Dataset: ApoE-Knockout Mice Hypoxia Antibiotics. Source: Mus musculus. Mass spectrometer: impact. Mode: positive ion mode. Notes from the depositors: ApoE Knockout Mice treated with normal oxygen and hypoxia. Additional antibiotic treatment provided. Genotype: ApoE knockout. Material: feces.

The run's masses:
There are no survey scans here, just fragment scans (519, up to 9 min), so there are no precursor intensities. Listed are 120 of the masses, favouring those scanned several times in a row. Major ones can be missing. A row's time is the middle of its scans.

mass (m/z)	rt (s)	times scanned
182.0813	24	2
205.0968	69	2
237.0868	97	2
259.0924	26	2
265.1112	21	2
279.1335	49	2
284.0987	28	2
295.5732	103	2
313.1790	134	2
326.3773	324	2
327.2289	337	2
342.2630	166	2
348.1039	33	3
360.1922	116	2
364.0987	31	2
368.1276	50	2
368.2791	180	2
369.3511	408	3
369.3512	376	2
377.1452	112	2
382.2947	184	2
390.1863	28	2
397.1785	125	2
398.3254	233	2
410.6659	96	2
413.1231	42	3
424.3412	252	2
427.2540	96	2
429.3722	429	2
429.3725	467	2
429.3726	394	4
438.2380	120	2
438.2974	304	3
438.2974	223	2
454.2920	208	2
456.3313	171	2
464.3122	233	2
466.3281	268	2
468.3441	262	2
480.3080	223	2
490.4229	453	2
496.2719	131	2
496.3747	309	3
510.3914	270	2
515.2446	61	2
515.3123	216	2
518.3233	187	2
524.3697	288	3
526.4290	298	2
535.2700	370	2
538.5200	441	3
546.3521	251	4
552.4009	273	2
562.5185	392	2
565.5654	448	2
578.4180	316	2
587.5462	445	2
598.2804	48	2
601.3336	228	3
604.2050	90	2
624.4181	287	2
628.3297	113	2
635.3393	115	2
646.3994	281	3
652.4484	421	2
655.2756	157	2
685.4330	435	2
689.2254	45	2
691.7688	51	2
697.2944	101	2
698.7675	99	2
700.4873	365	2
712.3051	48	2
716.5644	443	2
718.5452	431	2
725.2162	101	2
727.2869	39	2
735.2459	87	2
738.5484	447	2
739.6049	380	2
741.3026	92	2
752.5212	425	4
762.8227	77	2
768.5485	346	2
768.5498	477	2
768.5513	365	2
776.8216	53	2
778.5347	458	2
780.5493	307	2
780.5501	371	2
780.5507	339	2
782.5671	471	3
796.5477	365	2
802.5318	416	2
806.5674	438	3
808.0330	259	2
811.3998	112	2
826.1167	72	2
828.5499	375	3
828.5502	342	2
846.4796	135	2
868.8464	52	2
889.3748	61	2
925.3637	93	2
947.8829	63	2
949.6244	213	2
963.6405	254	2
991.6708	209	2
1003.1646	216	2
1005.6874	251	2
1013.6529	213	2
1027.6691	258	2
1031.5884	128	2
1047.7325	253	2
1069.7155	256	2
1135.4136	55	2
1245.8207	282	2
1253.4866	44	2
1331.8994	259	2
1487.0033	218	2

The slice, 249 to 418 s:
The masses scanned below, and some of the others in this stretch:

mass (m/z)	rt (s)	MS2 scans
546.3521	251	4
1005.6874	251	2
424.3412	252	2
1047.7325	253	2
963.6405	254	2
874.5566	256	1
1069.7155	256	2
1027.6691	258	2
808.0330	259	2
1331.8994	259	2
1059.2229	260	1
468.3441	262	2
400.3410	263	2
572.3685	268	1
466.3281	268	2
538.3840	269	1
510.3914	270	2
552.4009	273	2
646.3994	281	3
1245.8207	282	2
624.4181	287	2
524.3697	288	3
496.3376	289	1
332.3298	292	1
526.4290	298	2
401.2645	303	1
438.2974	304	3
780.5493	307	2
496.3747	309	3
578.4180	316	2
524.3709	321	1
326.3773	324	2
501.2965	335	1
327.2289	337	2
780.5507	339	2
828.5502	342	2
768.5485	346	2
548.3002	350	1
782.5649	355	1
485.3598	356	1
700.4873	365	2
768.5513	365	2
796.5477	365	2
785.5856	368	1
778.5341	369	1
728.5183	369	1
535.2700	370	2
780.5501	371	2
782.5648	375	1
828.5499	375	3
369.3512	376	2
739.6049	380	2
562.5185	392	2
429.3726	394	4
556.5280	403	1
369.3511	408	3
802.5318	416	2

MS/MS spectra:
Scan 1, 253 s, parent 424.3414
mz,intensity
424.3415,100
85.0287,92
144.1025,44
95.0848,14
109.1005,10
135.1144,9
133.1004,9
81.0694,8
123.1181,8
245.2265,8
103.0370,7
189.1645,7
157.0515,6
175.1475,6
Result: Lipid CAR 18:2 (C25H46NO4, [M]+); chains and positions are not fixed. Confidence 0.92.
Peak assignments:
424.3415 C25H46NO4+ precursor
245.2265 C18H29+
175.1475 C13H19+
144.1025 C7H14NO2+
133.1004 C10H13+
109.1005 C8H13+
95.0848 C7H11+
85.0287 C4H5O2+
81.0694 C6H9+

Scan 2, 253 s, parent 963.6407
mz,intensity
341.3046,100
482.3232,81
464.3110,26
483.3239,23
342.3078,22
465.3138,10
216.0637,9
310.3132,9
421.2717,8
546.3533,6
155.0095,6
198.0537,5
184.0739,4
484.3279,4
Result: The ion is C46H97N2O14P2+. Confidence 0.95. Class: Glycerophospholipids.
Peak assignments:
464.3110 C23H47NO6P+
341.3046 C21H41O3+
216.0637 C5H15NO6P+
198.0537 C12H8NO2+
184.0739 C5H15NO4P+
155.0095 C3H8O5P+

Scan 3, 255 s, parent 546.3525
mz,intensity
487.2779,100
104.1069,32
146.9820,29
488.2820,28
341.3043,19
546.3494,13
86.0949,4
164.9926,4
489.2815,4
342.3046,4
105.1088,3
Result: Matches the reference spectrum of LPC 18:0: C26H54NO7P, ion [M+Na]+. The spectrum gives chain length, not branching or attachment site.
Peak assignments:
546.3494 C26H54NNaO7P+ precursor
487.2779 C23H45NaO7P+ (loss of C3H9N)
341.3043 C21H41O3+
146.9820 C2H5NaO4P+
104.1069 C5H14NO+

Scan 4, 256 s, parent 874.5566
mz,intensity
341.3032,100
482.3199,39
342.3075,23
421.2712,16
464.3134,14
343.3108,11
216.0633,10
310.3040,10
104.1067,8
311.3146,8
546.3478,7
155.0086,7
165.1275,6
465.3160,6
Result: Ion formula probably C47H82NNaO10P+. This ion alone may not settle the call. Confidence 0.59.
Peak assignments:
341.3032 C21H41O3+
165.1275 C11H17O+
104.1067 C5H14NO+

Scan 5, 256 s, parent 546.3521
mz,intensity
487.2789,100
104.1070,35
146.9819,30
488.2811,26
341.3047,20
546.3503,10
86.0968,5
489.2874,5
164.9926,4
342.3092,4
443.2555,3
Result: C26H54NO7P, seen as [M+Na]+: LPC 18:0.
Peak assignments:
546.3503 C26H54NNaO7P+ precursor
487.2789 C23H45NaO7P+ (loss of C3H9N)
341.3047 C21H41O3+
146.9819 C2H5NaO4P+
104.1070 C5H14NO+
86.0968 C5H12N+

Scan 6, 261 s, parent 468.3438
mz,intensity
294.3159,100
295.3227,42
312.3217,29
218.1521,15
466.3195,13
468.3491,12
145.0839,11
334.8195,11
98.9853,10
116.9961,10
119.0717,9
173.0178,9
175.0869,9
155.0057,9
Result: The ion is C23H51NO6P+. Confidence 0.94.
Peak assignments:
468.3491 C23H51NO6P+ precursor
294.3159 C20H40N+

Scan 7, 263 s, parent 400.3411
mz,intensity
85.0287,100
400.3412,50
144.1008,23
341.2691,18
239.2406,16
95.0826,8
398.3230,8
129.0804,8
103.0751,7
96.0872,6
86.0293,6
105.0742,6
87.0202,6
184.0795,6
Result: Lipid: CAR 16:0 (C23H45NO4, [M+H]+).
Peak assignments:
400.3412 C23H46NO4+ precursor
341.2691 C20H37O4+ (loss of C3H9N)
144.1008 C7H14NO2+
103.0751 C5H11O2+
85.0287 C4H5O2+

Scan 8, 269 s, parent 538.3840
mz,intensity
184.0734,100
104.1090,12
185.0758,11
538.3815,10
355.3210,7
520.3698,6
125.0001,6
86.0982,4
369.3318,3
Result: A weak lead: LPC 19:0, C27H56NO7P, [M+H]+. A better scan would help confirm this. Confidence 0.55.
Peak assignments:
538.3815 C27H57NO7P+ precursor
355.3210 C22H43O3+
184.0734 C5H15NO4P+
125.0001 C2H6O4P+

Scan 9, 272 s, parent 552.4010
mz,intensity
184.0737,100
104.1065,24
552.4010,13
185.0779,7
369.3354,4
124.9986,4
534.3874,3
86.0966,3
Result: Level 3: LPC 20:0 | C28H58NO7P | [M+H]+. The spectrum gives chain length, not branching or attachment site.
Peak assignments:
552.4010 C28H59NO7P+ precursor
369.3354 C23H45O3+
184.0737 C5H15NO4P+
104.1065 C5H14NO+

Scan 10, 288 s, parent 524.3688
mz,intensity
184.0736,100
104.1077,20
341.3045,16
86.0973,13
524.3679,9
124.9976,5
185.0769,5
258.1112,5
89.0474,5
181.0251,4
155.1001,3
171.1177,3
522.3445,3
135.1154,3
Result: Lipid: LPC 18:0 (C26H54NO7P, [M+H]+). Branching and the place of the chain on the backbone are not determined.
Peak assignments:
524.3679 C26H55NO7P+ precursor
341.3045 C21H41O3+
184.0736 C5H15NO4P+
181.0251 C5H10O5P+
104.1077 C5H14NO+

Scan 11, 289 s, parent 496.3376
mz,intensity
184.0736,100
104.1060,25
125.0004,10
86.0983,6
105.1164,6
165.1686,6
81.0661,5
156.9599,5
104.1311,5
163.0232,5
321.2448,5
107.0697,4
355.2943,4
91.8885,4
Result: LPC 16:0, C24H50NO7P, [M+H]+; lysophosphatidylcholine by its class-specific fragments. The spectrum gives chain length, not branching or attachment site.
Peak assignments:
184.0736 C5H15NO4P+
125.0004 C2H6O4P+
107.0697 C4H11O3+
104.1060 C5H14NO+

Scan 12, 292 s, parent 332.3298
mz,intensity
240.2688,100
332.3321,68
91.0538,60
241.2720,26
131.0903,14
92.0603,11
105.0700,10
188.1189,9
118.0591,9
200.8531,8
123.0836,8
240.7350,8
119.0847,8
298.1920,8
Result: [M]+ of C23H42N; probably Benzyl-dimethyl-tetradecylammonium, CCCCCCCCCCCCCC[N+](C)(C)Cc1ccccc1 or a near isomer. A better scan would help confirm this. Confidence 0.90.
Peak assignments:
332.3321 C23H42N+ precursor
240.2688 C16H34N+ (loss of C7H8)
119.0847 C9H11+
105.0700 C8H9+
91.0538 C7H7+

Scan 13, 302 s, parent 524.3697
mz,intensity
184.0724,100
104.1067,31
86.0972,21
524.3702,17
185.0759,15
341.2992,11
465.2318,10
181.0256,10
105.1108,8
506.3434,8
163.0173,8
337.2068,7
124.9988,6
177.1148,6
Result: Level 3: LPC 18:0 | C26H54NO7P | [M+H]+. The spectrum gives chain length, not branching or attachment site.
Peak assignments:
524.3702 C26H55NO7P+ precursor
184.0724 C5H15NO4P+
181.0256 C5H10O5P+
124.9988 C2H6O4P+
104.1067 C5H14NO+
86.0972 C5H12N+

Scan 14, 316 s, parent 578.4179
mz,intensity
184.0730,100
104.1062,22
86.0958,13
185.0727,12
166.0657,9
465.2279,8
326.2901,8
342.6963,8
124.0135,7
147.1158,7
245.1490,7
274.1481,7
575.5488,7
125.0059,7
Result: Lipid: LPC 22:1 (C30H60NO7P, [M+H]+).
Peak assignments:
184.0730 C5H15NO4P+
166.0657 C12H8N+
147.1158 C11H15+
104.1062 C5H14NO+
86.0958 C5H12N+

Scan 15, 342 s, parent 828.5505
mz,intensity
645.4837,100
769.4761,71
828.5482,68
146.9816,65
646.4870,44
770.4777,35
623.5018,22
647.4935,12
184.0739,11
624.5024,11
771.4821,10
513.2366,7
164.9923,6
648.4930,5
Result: The ion is C46H80NNaO8P+. Confidence 0.98.
Peak assignments:
828.5482 C46H80NNaO8P+ precursor
769.4761 C43H71NaO8P+ (loss of C3H9N)
513.2366 C27H39NaO6P+
164.9923 C2H7NaO5P+
146.9816 C2H5NaO4P+

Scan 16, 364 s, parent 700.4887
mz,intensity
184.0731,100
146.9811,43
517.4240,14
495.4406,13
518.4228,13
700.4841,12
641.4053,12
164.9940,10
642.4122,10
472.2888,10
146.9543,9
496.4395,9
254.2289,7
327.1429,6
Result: The ion is C36H72NNaO8P+. Confidence 1.00.
Peak assignments:
700.4841 C36H72NNaO8P+ precursor
642.4122 C32H62NNaO8P+ (loss of C4H10)
495.4406 C31H59O4+
146.9811 C2H5NaO4P+

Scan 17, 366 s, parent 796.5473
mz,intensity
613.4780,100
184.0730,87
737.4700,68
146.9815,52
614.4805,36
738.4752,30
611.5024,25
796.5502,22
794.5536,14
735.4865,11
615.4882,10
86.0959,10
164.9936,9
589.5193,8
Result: A weak lead: PC 34:2;O, C42H80NO9P, [M+Na]+. A better scan would help confirm this. Confidence 0.62.
Peak assignments:
796.5502 C42H80NNaO9P+ precursor
737.4700 C39H71NaO9P+ (loss of C3H9N)
589.5193 C38H69O4+
146.9815 C2H5NaO4P+
86.0959 C5H12N+

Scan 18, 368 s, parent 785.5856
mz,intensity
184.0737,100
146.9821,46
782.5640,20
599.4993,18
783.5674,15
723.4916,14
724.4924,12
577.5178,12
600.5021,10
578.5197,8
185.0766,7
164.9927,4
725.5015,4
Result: Likely the lipid PC 36:3 (C44H82NO8P, [M+H]+). The selected precursor is its M+1 isotope peak. Confidence 0.74.

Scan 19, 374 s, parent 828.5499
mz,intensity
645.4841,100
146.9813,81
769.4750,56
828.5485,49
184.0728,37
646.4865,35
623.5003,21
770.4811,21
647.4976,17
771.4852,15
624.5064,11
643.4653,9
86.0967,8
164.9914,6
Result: The ion is C46H80NNaO8P+. Confidence 0.98.
Peak assignments:
828.5485 C46H80NNaO8P+ precursor
769.4750 C43H71NaO8P+ (loss of C3H9N)
624.5064 C35H72NNaO4P+
164.9914 C2H7NaO5P+
146.9813 C2H5NaO4P+
86.0967 C5H12N+

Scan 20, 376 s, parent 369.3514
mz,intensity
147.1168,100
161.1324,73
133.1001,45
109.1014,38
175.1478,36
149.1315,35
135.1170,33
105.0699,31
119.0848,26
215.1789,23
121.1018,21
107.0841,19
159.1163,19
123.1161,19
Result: The ion is C27H45+. Confidence 1.00. Class: Steroids and steroid derivatives.
Peak assignments:
215.1789 C16H23+
175.1478 C13H19+
161.1324 C12H17+
159.1163 C12H15+
149.1315 C11H17+
147.1168 C11H15+
135.1170 C10H15+
133.1001 C10H13+
123.1161 C9H15+
121.1018 C9H13+
119.0848 C9H11+
109.1014 C8H13+
105.0699 C8H9+

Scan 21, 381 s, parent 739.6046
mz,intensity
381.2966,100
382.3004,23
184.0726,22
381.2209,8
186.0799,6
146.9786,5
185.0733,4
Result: The ion is C42H84NaO8+. Confidence 0.96.
Peak assignments:
381.2966 C21H42NaO4+

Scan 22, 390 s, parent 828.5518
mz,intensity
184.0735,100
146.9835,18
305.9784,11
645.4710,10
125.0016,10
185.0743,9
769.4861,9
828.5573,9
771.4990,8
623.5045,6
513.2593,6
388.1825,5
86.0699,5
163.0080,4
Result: Lipid PC 40:9 (C48H78NO8P, [M+H]+); chains and positions are not fixed. Confidence 0.91.
Peak assignments:
828.5573 C48H79NO8P+ precursor
513.2593 C26H42O8P+
184.0735 C5H15NO4P+
146.9835 C4H4O4P+

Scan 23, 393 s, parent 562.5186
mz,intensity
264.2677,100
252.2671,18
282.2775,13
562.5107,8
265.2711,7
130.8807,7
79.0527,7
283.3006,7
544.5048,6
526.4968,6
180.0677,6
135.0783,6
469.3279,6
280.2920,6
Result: Cer 18:1;O2/18:2, C36H67NO3, [M+H]+; ceramide by its class-specific fragments.
Peak assignments:
544.5048 C36H66NO2+ (loss of H2O)
526.4968 C36H64NO+ (loss of 2 H2O)
282.2775 C18H36NO+
264.2677 C18H34N+
252.2671 C17H34N+

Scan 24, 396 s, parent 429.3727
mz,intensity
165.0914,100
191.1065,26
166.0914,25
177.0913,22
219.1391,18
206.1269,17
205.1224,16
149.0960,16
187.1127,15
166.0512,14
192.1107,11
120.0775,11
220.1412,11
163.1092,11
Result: The ion is C29H49O2+. Confidence 0.98.
Peak assignments:
205.1224 C13H17O2+
191.1065 C12H15O2+
177.0913 C11H13O2+
165.0914 C10H13O2+
149.0960 C10H13O+

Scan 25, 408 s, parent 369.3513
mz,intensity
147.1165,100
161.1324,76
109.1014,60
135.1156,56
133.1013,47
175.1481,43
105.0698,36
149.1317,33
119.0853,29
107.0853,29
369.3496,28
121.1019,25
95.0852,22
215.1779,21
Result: The ion is C27H45+. Confidence 1.00.
Peak assignments:
369.3496 C27H45+ precursor
215.1779 C16H23+
175.1481 C13H19+
161.1324 C12H17+
149.1317 C11H17+
147.1165 C11H15+
135.1156 C10H15+
133.1013 C10H13+
121.1019 C9H13+
119.0853 C9H11+
109.1014 C8H13+
107.0853 C8H11+
105.0698 C8H9+
95.0852 C7H11+

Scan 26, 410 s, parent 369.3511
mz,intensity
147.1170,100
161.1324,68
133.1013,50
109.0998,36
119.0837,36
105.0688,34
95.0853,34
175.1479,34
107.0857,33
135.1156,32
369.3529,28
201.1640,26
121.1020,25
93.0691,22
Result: The ion is C27H45+. Confidence 1.00. Class: Steroids and steroid derivatives.
Peak assignments:
369.3529 C27H45+ precursor
201.1640 C15H21+
175.1479 C13H19+
161.1324 C12H17+
147.1170 C11H15+
133.1013 C10H13+
107.0857 C8H11+
105.0688 C8H9+
95.0853 C7H11+
93.0691 C7H9+

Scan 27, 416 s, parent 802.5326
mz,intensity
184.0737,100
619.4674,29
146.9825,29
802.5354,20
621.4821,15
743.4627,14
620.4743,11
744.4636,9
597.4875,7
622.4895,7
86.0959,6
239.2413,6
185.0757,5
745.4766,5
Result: The ion is C44H78NNaO8P+. Confidence 0.92.
Peak assignments:
802.5354 C44H78NNaO8P+ precursor
745.4766 C41H71NaO8P+ (loss of C3H7N)
743.4627 C41H69NaO8P+ (loss of C3H9N)
622.4895 C35H70NNaO4P+
620.4743 C35H68NNaO4P+
86.0959 C5H12N+

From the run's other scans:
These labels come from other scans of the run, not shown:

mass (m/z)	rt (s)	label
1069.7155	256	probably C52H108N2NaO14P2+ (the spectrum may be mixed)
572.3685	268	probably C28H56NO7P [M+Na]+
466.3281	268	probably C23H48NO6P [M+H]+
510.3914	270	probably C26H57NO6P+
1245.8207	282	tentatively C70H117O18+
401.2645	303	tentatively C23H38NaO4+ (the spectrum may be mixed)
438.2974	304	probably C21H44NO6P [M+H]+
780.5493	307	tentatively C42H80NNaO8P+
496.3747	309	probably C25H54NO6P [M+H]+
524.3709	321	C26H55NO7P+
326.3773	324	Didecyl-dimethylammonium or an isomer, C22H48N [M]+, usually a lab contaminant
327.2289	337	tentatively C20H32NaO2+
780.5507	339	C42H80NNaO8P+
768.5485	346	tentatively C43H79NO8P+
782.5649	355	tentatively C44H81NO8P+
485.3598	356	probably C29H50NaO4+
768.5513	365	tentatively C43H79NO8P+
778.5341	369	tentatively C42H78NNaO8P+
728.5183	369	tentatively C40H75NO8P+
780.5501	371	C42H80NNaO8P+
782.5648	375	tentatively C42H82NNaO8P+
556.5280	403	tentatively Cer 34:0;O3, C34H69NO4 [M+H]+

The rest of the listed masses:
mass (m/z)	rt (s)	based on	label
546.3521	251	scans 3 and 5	putatively LPC 18:0, C26H54NO7P [M+Na]+
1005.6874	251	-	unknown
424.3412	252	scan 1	CAR 18:2, C25H46NO4 [M]+
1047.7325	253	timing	probably [2M+H]+ of the molecule that gives 546.3521 (putatively LPC 18:0)
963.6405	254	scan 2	C46H97N2O14P2+
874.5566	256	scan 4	tentatively C47H82NNaO10P+
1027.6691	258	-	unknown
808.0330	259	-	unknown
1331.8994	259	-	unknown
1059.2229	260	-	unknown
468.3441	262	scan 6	C23H51NO6P+
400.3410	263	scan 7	CAR 16:0, C23H45NO4 [M+H]+
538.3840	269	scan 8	tentatively LPC 19:0, C27H56NO7P [M+H]+
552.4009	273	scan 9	LPC 20:0, C28H58NO7P [M+H]+
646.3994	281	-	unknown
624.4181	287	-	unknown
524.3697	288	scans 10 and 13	LPC 18:0, C26H54NO7P [M+H]+
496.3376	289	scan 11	LPC 16:0, C24H50NO7P [M+H]+
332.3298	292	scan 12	likely Benzyl-dimethyl-tetradecylammonium or an isomer, C23H42N [M]+, usually a lab contaminant
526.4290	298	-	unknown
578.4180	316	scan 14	LPC 22:1, C30H60NO7P [M+H]+
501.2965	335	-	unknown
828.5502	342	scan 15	C46H80NNaO8P+
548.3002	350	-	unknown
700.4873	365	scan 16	C36H72NNaO8P+
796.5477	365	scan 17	tentatively PC 34:2;O, C42H80NO9P [M+Na]+
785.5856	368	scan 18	perhaps an isotope peak of C44H83NO8P+
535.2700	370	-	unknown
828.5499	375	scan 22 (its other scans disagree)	PC 40:9, C48H78NO8P [M+H]+
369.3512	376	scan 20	C27H45+
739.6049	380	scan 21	C42H84NaO8+
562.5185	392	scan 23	Cer 18:1;O2/18:2, C36H67NO3 [M+H]+
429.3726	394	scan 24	C29H49O2+
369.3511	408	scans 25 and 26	C27H45+
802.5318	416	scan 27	C44H78NNaO8P+

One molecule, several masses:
- At 251 s, 2 masses probably come from one molecule, putatively LPC 18:0 (C26H54NO7P): 546.3521 [M+Na]+ and 1047.7325 [2M+H]+.